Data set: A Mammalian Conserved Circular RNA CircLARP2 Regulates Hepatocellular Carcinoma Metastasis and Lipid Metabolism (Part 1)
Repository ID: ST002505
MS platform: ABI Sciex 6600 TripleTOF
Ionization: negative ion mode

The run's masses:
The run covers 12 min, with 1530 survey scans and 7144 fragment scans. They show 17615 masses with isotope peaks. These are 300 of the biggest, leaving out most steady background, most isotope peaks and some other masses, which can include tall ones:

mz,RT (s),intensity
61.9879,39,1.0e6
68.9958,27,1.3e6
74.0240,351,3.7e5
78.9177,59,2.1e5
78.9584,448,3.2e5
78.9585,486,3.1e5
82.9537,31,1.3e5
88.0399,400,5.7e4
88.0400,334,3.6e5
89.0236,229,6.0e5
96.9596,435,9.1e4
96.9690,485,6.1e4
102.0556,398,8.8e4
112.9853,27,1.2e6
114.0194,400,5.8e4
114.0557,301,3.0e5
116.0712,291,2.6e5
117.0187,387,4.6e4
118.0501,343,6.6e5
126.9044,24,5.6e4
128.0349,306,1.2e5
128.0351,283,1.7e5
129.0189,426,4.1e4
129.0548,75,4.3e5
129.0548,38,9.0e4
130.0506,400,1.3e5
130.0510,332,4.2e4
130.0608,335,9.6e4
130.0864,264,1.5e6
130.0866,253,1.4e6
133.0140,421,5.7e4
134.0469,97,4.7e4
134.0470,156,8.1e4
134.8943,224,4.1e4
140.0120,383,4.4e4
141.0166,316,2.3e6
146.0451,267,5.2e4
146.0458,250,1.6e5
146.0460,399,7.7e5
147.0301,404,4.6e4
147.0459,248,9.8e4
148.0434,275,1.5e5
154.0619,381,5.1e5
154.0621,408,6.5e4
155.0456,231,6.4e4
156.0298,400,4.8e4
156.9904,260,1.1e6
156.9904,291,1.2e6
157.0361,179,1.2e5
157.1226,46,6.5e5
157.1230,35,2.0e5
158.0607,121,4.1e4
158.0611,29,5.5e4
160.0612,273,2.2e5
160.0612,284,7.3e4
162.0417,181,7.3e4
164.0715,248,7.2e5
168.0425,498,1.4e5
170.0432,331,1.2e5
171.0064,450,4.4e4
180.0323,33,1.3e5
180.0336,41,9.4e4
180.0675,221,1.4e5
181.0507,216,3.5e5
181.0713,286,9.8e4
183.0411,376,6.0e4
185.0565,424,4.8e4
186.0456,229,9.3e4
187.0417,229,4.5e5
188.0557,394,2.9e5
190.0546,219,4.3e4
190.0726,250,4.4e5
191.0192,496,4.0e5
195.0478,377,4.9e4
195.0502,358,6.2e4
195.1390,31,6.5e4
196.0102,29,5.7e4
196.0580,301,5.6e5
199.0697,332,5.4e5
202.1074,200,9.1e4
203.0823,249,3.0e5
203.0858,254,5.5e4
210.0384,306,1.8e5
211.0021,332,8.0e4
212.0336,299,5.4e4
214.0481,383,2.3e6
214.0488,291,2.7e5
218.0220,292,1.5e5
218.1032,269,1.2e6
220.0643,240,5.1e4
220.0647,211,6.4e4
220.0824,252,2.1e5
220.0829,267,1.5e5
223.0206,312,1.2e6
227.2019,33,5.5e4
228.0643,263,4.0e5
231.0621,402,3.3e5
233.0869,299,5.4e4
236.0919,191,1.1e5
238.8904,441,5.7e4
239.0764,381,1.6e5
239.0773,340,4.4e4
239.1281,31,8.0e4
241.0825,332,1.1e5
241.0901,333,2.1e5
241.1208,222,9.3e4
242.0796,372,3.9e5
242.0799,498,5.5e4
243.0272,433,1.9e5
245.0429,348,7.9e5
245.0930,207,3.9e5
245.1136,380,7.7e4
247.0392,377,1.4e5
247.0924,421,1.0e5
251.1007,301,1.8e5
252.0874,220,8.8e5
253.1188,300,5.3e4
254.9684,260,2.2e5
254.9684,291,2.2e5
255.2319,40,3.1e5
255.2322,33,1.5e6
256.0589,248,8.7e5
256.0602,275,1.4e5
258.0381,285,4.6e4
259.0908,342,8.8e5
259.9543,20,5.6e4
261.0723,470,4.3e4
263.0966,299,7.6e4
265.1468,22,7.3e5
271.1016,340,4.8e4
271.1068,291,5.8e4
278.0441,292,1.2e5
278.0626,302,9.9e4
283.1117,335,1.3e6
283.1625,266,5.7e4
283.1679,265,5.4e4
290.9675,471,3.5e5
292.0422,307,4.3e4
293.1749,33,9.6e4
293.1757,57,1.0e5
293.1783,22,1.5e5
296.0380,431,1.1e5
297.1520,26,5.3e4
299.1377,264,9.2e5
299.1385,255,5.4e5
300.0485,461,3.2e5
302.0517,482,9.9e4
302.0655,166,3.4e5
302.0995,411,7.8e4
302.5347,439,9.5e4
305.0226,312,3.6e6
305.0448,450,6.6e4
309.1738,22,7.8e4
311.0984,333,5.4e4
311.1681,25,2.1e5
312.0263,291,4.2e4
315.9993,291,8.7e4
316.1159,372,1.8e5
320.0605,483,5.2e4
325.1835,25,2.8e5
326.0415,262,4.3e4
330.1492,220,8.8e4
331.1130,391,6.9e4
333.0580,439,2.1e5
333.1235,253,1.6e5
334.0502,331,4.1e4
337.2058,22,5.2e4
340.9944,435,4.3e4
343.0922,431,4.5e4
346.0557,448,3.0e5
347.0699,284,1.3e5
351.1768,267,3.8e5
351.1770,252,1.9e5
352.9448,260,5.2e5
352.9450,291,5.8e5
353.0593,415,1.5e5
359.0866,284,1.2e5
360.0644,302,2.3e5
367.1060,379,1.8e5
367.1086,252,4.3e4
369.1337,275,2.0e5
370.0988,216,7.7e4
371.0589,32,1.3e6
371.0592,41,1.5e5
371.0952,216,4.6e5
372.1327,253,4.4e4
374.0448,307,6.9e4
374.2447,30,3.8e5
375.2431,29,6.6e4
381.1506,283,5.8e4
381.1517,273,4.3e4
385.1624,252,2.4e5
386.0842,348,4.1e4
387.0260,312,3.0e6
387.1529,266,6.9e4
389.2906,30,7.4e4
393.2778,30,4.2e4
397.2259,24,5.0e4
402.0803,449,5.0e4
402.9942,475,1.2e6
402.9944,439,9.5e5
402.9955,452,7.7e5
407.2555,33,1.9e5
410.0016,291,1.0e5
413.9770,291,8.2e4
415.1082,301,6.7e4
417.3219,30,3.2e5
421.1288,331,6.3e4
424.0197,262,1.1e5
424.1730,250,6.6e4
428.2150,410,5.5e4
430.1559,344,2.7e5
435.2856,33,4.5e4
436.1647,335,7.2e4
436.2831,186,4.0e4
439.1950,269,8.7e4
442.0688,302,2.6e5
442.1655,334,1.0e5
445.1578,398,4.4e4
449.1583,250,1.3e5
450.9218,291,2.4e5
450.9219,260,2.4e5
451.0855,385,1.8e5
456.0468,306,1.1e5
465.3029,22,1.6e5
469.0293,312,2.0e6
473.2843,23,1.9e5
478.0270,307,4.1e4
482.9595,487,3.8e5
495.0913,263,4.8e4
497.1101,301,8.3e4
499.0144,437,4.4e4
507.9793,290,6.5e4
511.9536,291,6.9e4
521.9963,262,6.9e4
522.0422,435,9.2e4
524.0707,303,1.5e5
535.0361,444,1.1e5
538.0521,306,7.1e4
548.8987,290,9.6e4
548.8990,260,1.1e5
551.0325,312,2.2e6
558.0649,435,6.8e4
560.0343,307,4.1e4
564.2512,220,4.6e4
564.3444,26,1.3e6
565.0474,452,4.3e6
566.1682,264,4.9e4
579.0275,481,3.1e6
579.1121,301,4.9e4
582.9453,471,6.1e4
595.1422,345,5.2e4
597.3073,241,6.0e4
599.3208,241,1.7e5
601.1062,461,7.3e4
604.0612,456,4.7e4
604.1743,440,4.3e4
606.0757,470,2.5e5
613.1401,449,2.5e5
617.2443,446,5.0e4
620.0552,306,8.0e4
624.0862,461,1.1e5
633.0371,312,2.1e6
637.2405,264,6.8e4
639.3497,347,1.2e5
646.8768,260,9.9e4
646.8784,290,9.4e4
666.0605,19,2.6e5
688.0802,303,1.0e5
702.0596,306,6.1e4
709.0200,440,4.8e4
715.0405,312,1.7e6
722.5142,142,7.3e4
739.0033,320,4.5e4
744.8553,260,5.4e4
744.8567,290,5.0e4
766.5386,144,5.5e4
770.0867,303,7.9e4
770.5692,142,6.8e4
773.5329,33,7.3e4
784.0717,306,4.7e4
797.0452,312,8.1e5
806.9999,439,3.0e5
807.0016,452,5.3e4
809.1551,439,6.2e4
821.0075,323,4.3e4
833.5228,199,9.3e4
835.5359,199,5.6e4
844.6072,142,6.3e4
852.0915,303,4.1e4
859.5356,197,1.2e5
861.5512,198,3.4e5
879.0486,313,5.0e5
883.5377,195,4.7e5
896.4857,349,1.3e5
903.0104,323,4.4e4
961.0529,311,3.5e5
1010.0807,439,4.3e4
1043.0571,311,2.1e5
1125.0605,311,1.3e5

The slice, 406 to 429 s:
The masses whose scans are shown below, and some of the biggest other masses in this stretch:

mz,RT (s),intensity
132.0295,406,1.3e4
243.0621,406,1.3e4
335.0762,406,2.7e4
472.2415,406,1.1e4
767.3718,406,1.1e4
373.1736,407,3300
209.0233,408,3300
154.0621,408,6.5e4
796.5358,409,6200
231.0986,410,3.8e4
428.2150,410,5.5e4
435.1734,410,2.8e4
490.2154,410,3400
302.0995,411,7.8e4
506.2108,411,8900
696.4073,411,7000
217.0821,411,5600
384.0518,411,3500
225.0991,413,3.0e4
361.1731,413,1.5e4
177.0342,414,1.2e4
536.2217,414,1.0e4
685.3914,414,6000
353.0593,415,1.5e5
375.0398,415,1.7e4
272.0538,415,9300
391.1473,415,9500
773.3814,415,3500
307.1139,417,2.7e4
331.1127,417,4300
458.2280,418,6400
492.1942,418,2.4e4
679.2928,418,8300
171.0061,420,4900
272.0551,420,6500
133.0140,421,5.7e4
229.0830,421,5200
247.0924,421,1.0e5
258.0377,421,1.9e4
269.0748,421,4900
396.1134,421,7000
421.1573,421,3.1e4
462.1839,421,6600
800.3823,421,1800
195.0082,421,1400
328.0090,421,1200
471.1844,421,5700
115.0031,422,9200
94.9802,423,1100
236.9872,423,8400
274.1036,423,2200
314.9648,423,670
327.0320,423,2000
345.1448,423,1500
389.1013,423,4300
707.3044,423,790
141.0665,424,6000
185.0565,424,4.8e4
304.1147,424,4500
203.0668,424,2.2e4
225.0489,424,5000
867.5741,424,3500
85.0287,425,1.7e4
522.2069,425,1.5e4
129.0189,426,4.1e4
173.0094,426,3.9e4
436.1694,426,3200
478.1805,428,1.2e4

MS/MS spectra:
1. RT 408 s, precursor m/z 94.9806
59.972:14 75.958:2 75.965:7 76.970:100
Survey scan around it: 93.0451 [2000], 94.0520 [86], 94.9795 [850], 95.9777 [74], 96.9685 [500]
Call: Ion formula CH3O3S-; adduct and structure open. Confidence 1.00.
Candidates for CH4O3S [M-H]-, with the chance of each:
  Methanesulfonic acid, CS(=O)(=O)O, p=12%
  hydroxymethanesulfinic acid, O=S(O)CO, p=4%
  sulfanylmethanetriol, OC(O)(O)S, p=3%
  other, p=81%
Peak formulas, by exact mass:
  76.970 CHO2S- (H2O lost)

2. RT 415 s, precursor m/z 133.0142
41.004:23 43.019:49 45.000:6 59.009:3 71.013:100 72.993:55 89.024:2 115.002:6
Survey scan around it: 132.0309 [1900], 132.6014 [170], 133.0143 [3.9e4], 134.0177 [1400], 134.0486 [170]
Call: Level 2: Malic acid | C4H6O5 | [M-H]- | O=C(O)CC(O)C(=O)O. Class: Organic acids and derivatives > Hydroxy acids and derivatives.
Peak formulas, by exact mass:
  89.024 C3H5O3- (CO2 lost)
  72.993 C2HO3- (C2H4O2 lost)
  71.013 C3H3O2- (CH2O3 lost)
  43.019 C2H3O- (C2H2O4 lost)
  41.004 C2HO- (C2H4O4 lost)

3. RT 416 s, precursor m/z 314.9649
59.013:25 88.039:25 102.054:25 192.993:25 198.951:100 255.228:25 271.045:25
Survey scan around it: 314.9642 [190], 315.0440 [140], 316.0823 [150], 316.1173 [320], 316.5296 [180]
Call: Formula candidates: C10H9BrClN4O- 0.08. Small ions: 59.013 C2H3O2-. The spectrum may be mixed.

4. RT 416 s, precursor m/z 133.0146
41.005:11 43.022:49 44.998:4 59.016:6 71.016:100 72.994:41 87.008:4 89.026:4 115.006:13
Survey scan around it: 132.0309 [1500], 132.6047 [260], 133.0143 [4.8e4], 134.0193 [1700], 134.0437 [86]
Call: Ion formula C4H5O5-; adduct and structure open. This scan alone may not settle the call. Some main peaks are unassigned, so the spectrum may be mixed.

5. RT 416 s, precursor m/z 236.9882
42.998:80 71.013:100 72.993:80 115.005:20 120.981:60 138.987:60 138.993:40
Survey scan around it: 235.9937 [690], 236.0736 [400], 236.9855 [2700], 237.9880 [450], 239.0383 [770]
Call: Small ions: 72.993 C2HO3-.

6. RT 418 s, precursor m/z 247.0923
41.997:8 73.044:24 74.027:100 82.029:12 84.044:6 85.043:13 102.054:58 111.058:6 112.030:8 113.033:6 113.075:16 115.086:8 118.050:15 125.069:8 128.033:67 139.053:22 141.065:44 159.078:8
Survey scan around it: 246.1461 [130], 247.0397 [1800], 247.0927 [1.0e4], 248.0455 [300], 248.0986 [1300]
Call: Ion formula C9H15N2O6-; adduct and structure open. This scan alone may not settle the call.

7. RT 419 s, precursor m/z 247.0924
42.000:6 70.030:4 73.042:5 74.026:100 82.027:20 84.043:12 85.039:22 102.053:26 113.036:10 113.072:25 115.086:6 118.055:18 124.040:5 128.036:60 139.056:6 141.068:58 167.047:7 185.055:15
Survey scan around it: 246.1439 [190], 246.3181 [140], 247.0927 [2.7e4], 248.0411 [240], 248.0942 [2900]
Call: Likely formula C9H16N2O6 ([M-H]-, ion C9H15N2O6-). Confidence 0.91. Likely class: Carboxylic acids and derivatives. This scan alone may not settle the call.
Candidates for C9H16N2O6 [M-H]-, with the chance of each:
  Thr-Glu, CC(O)C(N)C(=O)NC(CCC(=O)O)C(=O)O, p=16%
  Glu-Thr, CC(O)C(NC(=O)C(N)CCC(=O)O)C(=O)O, p=11%
  other, p=73%
Peak formulas, by exact mass:
  167.047 C7H7N2O3-
  128.036 C5H6NO3- (C4H9NO3 lost)
  124.040 C6H6NO2- (C3H9NO4 lost)
  113.072 C5H9N2O- (C4H6O5 lost)
  113.036 C4H5N2O2- (C5H10O4 lost)
  74.026 C2H4NO2- (C7H11NO4 lost)
  42.000 CNO-

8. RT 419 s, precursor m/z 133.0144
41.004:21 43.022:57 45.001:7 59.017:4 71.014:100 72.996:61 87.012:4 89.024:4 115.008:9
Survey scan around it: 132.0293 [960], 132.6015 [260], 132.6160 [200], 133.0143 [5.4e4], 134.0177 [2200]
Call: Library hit: Malic acid; C4H6O5; [M-H]-; O=C(O)CC(O)C(=O)O.
Peak formulas, by exact mass:
  71.014 C3H3O2- (CH2O3 lost)
  41.004 C2HO- (C2H4O4 lost)

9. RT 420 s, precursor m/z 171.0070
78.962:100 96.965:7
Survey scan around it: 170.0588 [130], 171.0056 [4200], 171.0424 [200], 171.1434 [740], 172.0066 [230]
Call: Best ion formula, uncertain: C3H8O6P-. This scan alone may not settle the call. Some main peaks are unassigned, so the spectrum may be mixed.

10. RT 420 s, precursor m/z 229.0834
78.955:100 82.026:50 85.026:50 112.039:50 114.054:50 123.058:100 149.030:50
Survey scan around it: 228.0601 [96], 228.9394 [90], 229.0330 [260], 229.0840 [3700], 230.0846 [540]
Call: Ion formula C9H13N2O5-; adduct and structure open. This scan alone may not settle the call. Some main peaks are unassigned, so the spectrum may be mixed.

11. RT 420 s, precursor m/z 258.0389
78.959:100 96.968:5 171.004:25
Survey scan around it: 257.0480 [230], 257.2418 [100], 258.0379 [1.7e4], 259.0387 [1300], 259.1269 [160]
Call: Tentatively glycero-3-phosphoserine, NC(COP(=O)(O)OCC(O)CO)C(=O)O (C6H14NO8P, [M-H]-). Confidence 0.64. Likely class: Glycerophospholipids.
Candidates for C6H14NO8P [M-H]-, with the chance of each:
  glycero-3-phosphoserine, NC(COP(=O)(O)OCC(O)CO)C(=O)O, p=64%
  NC(COP(=O)(O)OC(CO)CO)C(=O)O, p=5%
  other, p=31%
Peak formulas, by exact mass:
  78.959 O3P- (C6H13NO5 lost)

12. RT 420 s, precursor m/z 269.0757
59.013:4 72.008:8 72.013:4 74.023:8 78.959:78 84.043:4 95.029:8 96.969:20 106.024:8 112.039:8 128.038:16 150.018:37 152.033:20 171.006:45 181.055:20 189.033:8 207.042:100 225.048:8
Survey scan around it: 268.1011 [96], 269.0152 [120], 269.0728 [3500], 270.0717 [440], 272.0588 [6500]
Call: Appears at about the same time as scan 7, and together they fit one molecule, C9H16N2O6, as [M-H]- there and [M+Na-2H]- here. So this ion is probably C9H14N2NaO6-.

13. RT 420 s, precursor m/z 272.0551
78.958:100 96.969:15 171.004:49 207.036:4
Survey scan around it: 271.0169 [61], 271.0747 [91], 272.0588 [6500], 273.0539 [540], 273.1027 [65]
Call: Likely formula C7H16NO8P ([M-H]-, ion C7H15NO8P-). Confidence 0.99.
Peak formulas, by exact mass:
  96.969 H2O4P- (C7H13NO4 lost)
  78.958 O3P- (C7H15NO5 lost)

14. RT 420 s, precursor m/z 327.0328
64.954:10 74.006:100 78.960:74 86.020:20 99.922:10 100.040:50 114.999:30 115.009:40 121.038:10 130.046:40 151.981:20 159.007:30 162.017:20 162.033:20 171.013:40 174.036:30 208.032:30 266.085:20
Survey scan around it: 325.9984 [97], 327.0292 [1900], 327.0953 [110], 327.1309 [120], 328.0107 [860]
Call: Formula candidates: C12H12ClN4O3S- 0.14.

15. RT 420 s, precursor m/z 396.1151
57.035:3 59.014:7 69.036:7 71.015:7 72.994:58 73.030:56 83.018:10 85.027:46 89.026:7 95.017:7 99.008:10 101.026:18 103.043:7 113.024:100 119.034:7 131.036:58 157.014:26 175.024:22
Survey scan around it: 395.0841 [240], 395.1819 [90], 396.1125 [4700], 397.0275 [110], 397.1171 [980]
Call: Likely formula C14H23NO12 ([M-H]-, ion C14H22NO12-). Confidence 0.96.
Candidates for C14H23NO12 [M-H]-, with the chance of each:
  beta-GlcpA-(1->3)-GalpNAc, CC(=O)NC1C(O)OC(CO)C(O)C1OC1OC(C(=O)O)C(O)C(O)C1O, p=10%
  alpha-GlcNAc-(1->4)-GlcA, CC(=O)NC1C(OC2C(C(=O)O)OC(O)C(O)C2O)OC(CO)C(O)C1O, p=8%
  other, p=82%
Peak formulas, by exact mass:
  175.024 C6H7O6-
  157.014 C6H5O5-
  131.036 C5H7O4-
  119.034 C4H7O4-
  113.024 C5H5O3-
  99.008 C4H3O3-
  73.030 C3H5O2-
  72.994 C2HO3-
  59.014 C2H3O2-

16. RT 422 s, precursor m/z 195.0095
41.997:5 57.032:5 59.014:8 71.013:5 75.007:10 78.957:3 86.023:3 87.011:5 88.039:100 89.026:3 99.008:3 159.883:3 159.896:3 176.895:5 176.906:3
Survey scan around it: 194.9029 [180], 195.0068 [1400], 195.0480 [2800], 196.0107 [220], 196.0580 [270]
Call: Small ions: 71.013 C3H3O2-, 59.014 C2H3O2-. The spectrum may be mixed.

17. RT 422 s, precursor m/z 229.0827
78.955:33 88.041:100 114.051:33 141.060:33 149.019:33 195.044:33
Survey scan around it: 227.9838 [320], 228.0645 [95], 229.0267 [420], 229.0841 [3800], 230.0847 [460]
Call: [M-H]- of C9H14N2O5; a weak lead is H-Pro-Asp-OH, O=C(O)CC(NC(=O)C1CCCN1)C(=O)O or something close to it. This scan alone may not settle the call. Confidence 0.51.
Peak formulas, by exact mass:
  149.019 C3H5N2O5- (C6H8 lost)
  88.041 C3H6NO2- (C6H7NO3 lost)

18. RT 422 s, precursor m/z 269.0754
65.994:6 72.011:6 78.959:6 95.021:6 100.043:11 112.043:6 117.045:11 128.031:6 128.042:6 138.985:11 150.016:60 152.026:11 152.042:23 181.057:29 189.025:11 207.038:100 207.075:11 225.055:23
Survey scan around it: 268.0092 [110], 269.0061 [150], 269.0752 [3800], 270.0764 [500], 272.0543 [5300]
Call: Comes out with scan 7, and together they fit one molecule, C9H16N2O6, as [M-H]- there and [M+Na-2H]- here. [M+Na-2H]- of C9H16N2O6; a weak lead is Glu-Thr, CC(O)C(NC(=O)C(N)CCC(=O)O)C(=O)O or something close to it. Confidence 0.50. Likely class: Carboxylic acids and derivatives. This ion alone may not settle the call.
Peak formulas, by exact mass:
  207.075 C8H12N2NaO3- (CH2O3 lost)
  207.038 C7H8N2NaO4- (C2H6O2 lost)
  150.016 C5H5NNaO3- (C4H9NO3 lost)
  117.045 C7H5N2-

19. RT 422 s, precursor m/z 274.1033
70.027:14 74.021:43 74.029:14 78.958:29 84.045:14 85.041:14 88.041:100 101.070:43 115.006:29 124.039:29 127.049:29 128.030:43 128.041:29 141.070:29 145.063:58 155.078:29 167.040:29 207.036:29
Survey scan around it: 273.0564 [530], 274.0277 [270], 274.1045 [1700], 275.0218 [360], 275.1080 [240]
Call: Best ion formula, uncertain: C10H16N3O6-. This scan alone may not settle the call.

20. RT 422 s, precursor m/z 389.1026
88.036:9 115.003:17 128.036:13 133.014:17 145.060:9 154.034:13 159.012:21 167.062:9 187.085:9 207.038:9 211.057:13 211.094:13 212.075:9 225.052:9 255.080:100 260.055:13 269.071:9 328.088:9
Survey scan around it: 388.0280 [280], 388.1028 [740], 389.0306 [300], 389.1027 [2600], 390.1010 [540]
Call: Formula candidates: C15H21N2O8S- 0.46. Small ions: 115.003 C4H3O4-.

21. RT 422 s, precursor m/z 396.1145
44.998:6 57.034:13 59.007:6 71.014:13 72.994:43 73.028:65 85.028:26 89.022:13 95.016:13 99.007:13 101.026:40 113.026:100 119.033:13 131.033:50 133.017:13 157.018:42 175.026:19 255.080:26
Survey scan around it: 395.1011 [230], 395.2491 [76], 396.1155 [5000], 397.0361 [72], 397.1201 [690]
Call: Likely formula C14H23NO12 ([M-H]-, ion C14H22NO12-).

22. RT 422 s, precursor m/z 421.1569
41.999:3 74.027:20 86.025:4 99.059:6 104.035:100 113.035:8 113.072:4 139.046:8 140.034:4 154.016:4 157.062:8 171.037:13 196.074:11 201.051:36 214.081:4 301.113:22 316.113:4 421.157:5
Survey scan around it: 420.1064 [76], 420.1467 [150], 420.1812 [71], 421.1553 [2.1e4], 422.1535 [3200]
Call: Likely formula C15H26N4O10 ([M-H]-, ion C15H25N4O10-). Confidence 0.82.
Peak formulas, by exact mass:
  421.157 C15H25N4O10- precursor
  201.051 C7H9N2O5-
  196.074 C8H10N3O3-
  157.062 C6H9N2O3-
  113.072 C5H9N2O-
  113.035 C4H5N2O2-
  104.035 C3H6NO3-

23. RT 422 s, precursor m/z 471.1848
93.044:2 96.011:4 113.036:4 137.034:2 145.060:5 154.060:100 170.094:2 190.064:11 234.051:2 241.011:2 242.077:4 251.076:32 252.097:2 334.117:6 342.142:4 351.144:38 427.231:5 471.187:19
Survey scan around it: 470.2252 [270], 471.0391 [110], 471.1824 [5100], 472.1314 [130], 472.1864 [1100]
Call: Unassigned.

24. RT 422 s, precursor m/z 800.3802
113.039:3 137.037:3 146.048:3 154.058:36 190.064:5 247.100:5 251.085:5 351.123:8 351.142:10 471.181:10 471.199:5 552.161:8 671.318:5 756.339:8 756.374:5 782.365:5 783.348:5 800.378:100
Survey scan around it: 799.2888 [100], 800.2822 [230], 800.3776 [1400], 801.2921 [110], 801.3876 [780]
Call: Losses from the precursor: NH3 to 783.348, H2O to 782.365. Small ions: 113.039 C9H5-.

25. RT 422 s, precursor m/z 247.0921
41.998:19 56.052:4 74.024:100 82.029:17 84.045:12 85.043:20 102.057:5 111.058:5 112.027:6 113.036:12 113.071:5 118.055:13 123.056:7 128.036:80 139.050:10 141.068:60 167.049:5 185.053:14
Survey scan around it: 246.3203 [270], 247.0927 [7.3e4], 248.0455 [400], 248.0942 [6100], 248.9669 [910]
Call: Comes out with scan 18, and together they fit one molecule, C9H16N2O6, as [M+Na-2H]- there and [M-H]- here. [M-H]- of C9H16N2O6; a weak lead is Glu-Thr, CC(O)C(NC(=O)C(N)CCC(=O)O)C(=O)O or something close to it. Confidence 0.54. Likely class: Carboxylic acids and derivatives.
Candidates for C9H16N2O6 [M-H]-, with the chance of each:
  Glu-Thr, CC(O)C(NC(=O)C(N)CCC(=O)O)C(=O)O, p=23%
  other, p=77%
Peak formulas, by exact mass:
  128.036 C5H6NO3- (C4H9NO3 lost)
  123.056 C6H7N2O- (C3H8O5 lost)
  113.036 C4H5N2O2- (C5H10O4 lost)
  102.057 C4H8NO2- (C5H7NO4 lost)
  84.045 C4H6NO- (C5H9NO5 lost)
  82.029 C4H4NO- (C5H11NO5 lost)
  74.024 C2H4NO2- (C7H11NO4 lost)
  41.998 CNO-

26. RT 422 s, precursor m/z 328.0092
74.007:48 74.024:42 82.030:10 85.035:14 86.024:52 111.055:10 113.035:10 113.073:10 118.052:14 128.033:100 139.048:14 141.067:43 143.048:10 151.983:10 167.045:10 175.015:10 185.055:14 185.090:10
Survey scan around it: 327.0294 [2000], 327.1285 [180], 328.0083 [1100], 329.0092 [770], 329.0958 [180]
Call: Small ions: 113.035 C4H5N2O2-, 86.024 C3H4NO2-, 82.030 C4H4NO-, 74.024 C2H4NO2-.

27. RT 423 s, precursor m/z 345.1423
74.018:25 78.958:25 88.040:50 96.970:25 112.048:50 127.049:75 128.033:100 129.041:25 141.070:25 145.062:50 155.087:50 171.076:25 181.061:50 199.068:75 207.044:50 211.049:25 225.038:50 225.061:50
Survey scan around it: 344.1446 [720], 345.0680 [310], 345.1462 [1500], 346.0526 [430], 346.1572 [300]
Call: Best ion formula, uncertain: C13H21N4O7-. Confidence 0.51.
Candidates for C13H22N4O7 [M-H]-, with the chance of each:
  Ala-Glu-Gln, CC(N)C(=O)NC(CCC(=O)O)C(=O)NC(CCC(N)=O)C(=O)O, p=7%
  CC(NC(=O)C(N)CCC(=O)NC(CCC(N)=O)C(=O)O)C(=O)O (in silico), p=6%
  other, p=87%
Peak formulas, by exact mass:
  225.038 C8H7N3O5-•
  181.061 C8H9N2O3- (C5H12N2O4 lost)
  145.062 C5H9N2O3-
  141.070 C11H9-
  88.040 C3H6NO2-

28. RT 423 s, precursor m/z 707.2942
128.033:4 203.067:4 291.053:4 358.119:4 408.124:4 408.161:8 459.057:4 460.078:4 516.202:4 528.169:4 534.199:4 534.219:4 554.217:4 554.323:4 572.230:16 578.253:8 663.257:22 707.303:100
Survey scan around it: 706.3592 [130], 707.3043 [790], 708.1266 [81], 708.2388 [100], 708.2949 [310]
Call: Formula candidates: C36H43N4O11- 0.11. Losses from the precursor: C5H7NO3 to 578.253.

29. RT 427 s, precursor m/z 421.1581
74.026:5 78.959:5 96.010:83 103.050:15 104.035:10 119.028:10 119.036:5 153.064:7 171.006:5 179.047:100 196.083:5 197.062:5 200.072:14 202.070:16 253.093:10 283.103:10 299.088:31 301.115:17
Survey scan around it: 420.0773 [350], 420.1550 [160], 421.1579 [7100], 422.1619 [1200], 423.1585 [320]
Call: Best ion formula, uncertain: C15H25N4O10-. Confidence 0.53.
Peak formulas, by exact mass:
  299.088 C12H15N2O7- (C3H10N2O3 lost)
  200.072 C12H10NO2-
  196.083 C6H14NO6-
  179.047 C8H7N2O3-
  171.006 C5H3N2O5-
  104.035 C3H6NO3-
  103.050 C3H7N2O2-
  96.010 C4H2NO2-
  74.026 C2H4NO2-

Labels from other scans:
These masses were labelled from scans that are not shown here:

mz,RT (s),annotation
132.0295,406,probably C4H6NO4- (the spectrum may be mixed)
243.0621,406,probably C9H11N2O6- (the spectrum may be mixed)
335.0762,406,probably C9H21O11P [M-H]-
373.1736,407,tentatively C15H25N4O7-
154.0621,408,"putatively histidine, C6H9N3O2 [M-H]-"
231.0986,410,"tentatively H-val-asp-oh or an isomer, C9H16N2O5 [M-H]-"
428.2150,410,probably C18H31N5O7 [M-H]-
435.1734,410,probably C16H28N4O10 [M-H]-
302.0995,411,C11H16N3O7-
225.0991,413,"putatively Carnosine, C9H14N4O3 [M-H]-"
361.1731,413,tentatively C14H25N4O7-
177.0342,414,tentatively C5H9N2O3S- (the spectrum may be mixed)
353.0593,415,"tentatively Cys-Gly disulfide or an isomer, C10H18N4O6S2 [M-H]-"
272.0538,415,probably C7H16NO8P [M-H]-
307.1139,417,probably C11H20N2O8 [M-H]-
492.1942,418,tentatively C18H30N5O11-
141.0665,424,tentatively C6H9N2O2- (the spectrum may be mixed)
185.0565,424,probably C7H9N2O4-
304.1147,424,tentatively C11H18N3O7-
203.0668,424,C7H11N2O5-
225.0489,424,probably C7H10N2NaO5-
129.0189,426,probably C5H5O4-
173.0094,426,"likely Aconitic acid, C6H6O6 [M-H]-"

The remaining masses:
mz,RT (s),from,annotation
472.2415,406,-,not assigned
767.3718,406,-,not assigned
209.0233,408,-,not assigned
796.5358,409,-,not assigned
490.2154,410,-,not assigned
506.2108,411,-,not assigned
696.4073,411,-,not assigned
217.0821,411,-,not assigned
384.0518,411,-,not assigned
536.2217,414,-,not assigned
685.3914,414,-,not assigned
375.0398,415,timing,probably [M+Na-2H]- of the molecule that gives 353.0593 (tentatively Cys-Gly disulfide or an isomer)
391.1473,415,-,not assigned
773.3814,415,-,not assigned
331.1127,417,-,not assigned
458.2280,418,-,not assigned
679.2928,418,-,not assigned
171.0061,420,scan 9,tentatively C3H8O6P- (the spectrum may be mixed)
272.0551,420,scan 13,probably C7H16NO8P [M-H]-
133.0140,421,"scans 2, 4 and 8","putatively Malic acid, C4H6O5 [M-H]-"
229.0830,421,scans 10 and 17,"tentatively H-Pro-Asp-OH or an isomer, C9H14N2O5 [M-H]-"
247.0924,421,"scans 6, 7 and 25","tentatively Glu-Thr or an isomer, C9H16N2O6 [M-H]-"
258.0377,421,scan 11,"tentatively glycero-3-phosphoserine, C6H14NO8P [M-H]-"
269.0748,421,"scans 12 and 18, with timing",probably [M+Na-2H]- of the molecule that gives 247.0924 (tentatively Glu-Thr or an isomer)
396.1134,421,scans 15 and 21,probably C14H23NO12 [M-H]-
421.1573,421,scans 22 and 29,probably C15H26N4O10 [M-H]-
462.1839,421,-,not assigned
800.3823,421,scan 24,not assigned
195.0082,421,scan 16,not assigned
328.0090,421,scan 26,not assigned
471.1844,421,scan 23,not assigned
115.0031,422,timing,probably [M-H-H2O]- of the molecule that gives 133.0140 (putatively Malic acid)
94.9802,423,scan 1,CH3O3S-
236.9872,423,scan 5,not assigned
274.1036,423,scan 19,tentatively C10H16N3O6-
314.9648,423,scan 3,not assigned
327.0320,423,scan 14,not assigned
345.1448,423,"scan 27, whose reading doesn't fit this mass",not assigned
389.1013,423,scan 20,not assigned
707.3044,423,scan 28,not assigned
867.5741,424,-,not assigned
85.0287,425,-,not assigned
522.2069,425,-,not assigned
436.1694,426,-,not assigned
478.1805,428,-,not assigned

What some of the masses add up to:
- At 415 s, 2 masses probably come from one molecule, tentatively Cys-Gly disulfide or an isomer (C10H18N4O6S2): 353.0593 [M-H]- and 375.0398 [M+Na-2H]-.
- At 421 s, 2 masses probably come from one molecule, putatively Malic acid (C4H6O5): 133.0140 [M-H]- and 115.0031 [M-H-H2O]-.
- At 421 s, 2 masses probably come from one molecule, tentatively Glu-Thr or an isomer (C9H16N2O6): 247.0924 [M-H]- and 269.0748 [M+Na-2H]-.